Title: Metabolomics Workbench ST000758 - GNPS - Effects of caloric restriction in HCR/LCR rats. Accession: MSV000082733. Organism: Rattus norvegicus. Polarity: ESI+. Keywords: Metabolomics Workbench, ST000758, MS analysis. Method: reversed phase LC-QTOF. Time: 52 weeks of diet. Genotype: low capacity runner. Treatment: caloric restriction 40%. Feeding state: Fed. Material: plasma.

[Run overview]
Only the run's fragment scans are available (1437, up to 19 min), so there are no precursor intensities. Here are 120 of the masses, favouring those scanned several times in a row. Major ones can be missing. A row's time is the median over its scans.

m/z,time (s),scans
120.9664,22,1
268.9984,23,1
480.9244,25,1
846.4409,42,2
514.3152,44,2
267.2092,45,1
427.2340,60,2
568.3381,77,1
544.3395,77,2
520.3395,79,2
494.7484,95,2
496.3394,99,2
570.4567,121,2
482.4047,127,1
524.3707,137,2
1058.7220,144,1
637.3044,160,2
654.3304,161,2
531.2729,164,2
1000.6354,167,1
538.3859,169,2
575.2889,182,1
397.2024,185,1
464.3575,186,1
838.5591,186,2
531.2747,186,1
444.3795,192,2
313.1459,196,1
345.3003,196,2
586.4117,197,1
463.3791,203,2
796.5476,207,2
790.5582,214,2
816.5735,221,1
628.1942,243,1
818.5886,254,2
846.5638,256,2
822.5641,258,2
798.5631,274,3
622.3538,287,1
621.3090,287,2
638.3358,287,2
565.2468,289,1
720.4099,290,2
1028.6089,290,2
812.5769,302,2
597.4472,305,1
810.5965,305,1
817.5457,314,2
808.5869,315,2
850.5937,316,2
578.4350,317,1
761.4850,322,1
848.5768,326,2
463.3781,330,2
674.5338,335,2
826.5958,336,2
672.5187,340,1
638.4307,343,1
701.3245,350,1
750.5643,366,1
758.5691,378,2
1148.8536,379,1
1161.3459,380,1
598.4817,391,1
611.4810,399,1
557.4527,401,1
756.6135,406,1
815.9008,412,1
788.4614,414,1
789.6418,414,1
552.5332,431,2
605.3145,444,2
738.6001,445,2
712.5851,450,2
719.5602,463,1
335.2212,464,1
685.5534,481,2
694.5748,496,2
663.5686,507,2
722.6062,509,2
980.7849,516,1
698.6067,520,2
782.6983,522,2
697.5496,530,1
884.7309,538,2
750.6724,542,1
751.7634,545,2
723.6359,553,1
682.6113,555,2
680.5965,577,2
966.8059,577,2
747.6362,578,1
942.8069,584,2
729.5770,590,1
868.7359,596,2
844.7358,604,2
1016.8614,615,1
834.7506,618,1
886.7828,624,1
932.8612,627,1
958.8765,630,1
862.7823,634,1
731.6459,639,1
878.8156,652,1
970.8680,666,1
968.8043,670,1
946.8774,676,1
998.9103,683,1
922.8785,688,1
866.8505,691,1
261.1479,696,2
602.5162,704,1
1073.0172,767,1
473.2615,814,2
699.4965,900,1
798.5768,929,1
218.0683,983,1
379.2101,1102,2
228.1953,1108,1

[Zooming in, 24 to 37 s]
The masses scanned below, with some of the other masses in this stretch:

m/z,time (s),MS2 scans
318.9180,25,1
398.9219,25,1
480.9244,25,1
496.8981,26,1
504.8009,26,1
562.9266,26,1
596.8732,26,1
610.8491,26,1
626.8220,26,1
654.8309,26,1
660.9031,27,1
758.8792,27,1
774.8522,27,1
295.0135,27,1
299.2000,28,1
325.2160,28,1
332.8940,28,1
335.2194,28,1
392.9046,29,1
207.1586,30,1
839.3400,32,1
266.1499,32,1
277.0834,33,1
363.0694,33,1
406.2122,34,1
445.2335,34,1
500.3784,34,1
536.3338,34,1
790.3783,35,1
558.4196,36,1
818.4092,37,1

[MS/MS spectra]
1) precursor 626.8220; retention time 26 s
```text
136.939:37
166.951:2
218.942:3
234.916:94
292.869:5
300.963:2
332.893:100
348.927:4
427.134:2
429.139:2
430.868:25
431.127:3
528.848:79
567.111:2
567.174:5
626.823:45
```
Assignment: Likely inorganic or metal-containing ion. Confidence 0.80.

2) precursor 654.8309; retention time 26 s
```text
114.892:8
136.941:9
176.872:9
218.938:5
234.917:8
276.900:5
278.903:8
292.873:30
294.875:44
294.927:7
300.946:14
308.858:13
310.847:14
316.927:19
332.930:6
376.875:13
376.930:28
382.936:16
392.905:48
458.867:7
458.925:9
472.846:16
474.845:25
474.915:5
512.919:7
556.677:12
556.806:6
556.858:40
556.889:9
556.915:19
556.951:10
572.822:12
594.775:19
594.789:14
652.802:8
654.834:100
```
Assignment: Likely inorganic or metal-containing ion. This scan alone may not settle the call. Confidence 0.78.

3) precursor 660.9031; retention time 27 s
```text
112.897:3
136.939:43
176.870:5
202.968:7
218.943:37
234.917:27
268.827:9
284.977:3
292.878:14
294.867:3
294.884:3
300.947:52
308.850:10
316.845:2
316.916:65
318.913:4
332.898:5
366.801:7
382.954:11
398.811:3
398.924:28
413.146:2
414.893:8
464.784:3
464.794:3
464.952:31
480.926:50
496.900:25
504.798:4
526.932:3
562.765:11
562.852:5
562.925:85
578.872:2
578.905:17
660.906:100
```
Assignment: Likely inorganic or metal-containing ion. Confidence 0.80.

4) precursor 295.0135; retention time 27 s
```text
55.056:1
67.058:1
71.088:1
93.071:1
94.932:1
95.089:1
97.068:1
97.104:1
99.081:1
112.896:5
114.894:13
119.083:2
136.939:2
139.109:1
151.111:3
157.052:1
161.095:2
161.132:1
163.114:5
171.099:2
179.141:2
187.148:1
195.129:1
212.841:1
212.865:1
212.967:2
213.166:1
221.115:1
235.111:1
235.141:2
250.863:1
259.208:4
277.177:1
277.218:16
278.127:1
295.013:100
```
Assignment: Likely inorganic or metal-containing ion. This scan alone may not settle the call. Confidence 0.78.

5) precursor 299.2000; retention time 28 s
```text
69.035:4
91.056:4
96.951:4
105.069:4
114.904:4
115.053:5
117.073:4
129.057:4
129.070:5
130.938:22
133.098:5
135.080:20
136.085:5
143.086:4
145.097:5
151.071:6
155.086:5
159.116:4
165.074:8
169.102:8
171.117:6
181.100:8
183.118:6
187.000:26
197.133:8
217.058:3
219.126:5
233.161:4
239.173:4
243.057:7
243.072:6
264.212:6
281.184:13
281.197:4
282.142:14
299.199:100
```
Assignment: Tentative composition C20H27O2+.

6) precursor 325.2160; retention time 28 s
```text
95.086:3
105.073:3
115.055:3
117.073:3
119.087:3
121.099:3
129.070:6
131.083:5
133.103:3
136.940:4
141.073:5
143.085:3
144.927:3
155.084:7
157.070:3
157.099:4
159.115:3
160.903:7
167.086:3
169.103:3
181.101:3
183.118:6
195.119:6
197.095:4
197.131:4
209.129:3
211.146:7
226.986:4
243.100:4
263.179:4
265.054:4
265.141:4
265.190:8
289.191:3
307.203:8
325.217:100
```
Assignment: The ion is C22H29O2+.

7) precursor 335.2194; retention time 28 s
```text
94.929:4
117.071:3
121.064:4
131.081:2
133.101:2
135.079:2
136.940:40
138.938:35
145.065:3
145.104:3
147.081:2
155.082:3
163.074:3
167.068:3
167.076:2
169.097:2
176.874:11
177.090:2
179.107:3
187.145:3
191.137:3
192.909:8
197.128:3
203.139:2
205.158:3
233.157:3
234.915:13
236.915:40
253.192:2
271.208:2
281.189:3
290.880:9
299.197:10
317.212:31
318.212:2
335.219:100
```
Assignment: Tentative composition C20H31O4+.

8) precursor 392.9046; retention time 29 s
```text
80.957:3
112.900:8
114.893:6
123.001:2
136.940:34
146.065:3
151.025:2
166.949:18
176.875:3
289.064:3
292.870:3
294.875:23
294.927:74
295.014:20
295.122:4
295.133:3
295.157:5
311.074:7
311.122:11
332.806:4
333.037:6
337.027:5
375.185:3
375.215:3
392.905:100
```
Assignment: Likely inorganic or metal-containing ion. Confidence 0.80.

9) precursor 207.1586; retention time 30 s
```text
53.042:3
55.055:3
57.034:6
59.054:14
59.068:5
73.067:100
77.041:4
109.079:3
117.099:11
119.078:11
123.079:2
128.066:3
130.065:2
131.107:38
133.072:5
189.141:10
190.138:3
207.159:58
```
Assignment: Tentative composition C10H23O4+. This scan alone may not settle the call. Much of the strong signal is not assigned to this ion.

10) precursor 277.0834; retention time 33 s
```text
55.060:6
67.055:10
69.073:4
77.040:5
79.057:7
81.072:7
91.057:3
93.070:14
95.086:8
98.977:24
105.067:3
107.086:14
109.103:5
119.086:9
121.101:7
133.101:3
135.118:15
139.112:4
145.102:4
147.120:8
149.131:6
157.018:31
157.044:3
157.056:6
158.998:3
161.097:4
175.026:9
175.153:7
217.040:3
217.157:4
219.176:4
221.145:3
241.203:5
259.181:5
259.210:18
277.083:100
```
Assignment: By mass alone: 135.118 C10H15+, 133.101 C10H13+, 121.101 C9H13+, 119.086 C9H11+, 107.086 C8H11+, 95.086 C7H11+, 93.070 C7H9+, 67.055 C5H7+. No confident formula. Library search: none.

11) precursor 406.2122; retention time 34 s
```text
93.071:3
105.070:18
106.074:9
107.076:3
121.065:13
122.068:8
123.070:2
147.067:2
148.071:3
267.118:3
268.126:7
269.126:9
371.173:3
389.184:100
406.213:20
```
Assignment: Tentative composition C22H30NO6+. What was isolated is the M+2 isotope of that ion. Confidence 0.71.

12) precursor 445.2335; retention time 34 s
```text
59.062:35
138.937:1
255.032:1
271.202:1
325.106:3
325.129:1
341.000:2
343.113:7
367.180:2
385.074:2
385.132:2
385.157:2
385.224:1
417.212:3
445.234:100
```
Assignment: Tentative composition C24H33N2O6+. This ion alone may not settle the call.

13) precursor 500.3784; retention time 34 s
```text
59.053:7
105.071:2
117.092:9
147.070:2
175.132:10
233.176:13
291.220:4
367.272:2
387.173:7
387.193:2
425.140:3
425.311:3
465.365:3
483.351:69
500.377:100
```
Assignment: [M+NH4]+ of C24H50O9; a weak lead is PPG (8), CC(O)COC(C)COC(C)COC(C)COC(C)COC(C)COC(C)COC(C)CO or something close to it. Confidence 0.66. Class: Organooxygen compounds.
Annotated peaks:
- 117.092 C6H13O2+
- 175.132 C9H19O3+
- 233.176 C12H25O4+
- 425.311 C21H45O8+
- 483.351 C24H51O9+
- 500.377 C24H54NO9+ precursor
Chance of each structure for C24H50O9 [M+NH4]+:
- 0.19 PPG (8), CC(O)COC(C)COC(C)COC(C)COC(C)COC(C)COC(C)COC(C)CO
- 0.07 CC(O)COC(C)COC(C)COC(C)COCC(C)OCC(C)OCC(C)OCC(C)O
- 0.06 OCCCOCCCOCCCOCCCOCCCOCCCOCCCOCCCO
- 0.68 not listed

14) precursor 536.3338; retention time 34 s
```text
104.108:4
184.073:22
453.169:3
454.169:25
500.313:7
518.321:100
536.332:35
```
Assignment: Tentatively the lipid LPC 18:2;O (C26H50NO8P, [M+H]+). Confidence 0.62.
Annotated peaks:
- 184.073 C5H15NO4P+
- 500.313 C26H47NO6P+
- 518.321 C26H49NO7P+
- 536.332 C26H51NO8P+ precursor

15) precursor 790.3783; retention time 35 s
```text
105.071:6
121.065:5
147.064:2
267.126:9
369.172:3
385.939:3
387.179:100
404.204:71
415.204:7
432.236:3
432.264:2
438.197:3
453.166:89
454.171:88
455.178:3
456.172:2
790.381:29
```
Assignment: Tentative composition C44H56NO12+. This ion alone may not settle the call. Confidence 0.68.
Annotated peaks:
- 105.071 C8H9+
- 121.065 C8H9O+
- 387.179 C22H27O6+
- 415.204 C31H27O+
- 453.166 C21H27NO10+•
- 454.171 C21H28NO10+
- 790.381 C44H56NO12+ precursor

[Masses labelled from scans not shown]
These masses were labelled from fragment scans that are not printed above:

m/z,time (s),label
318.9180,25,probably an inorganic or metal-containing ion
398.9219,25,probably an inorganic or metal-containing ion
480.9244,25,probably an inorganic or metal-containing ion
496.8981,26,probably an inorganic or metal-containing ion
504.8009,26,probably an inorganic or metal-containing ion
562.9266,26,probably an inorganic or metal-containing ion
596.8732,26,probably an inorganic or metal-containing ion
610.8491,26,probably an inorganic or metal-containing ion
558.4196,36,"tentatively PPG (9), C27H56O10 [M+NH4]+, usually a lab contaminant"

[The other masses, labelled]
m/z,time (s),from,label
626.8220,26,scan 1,probably an inorganic or metal-containing ion
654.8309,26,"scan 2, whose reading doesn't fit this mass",unassigned
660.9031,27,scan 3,probably an inorganic or metal-containing ion
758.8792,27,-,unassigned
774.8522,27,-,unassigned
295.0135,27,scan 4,probably an inorganic or metal-containing ion
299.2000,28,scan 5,tentatively C20H27O2+
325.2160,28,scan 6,probably C22H29O2+
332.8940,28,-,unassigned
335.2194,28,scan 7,tentatively C20H31O4+
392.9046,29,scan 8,probably an inorganic or metal-containing ion
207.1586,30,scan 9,tentatively C10H23O4+ (the spectrum may be mixed)
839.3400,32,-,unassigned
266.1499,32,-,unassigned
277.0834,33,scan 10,unassigned
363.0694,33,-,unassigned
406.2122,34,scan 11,perhaps an isotope peak of C22H30NO6+
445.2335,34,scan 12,tentatively C24H33N2O6+
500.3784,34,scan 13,"tentatively PPG (8) or an isomer, C24H50O9 [M+NH4]+, usually a lab contaminant"
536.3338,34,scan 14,"tentatively LPC 18:2;O, C26H50NO8P [M+H]+"
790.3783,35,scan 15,tentatively C44H56NO12+
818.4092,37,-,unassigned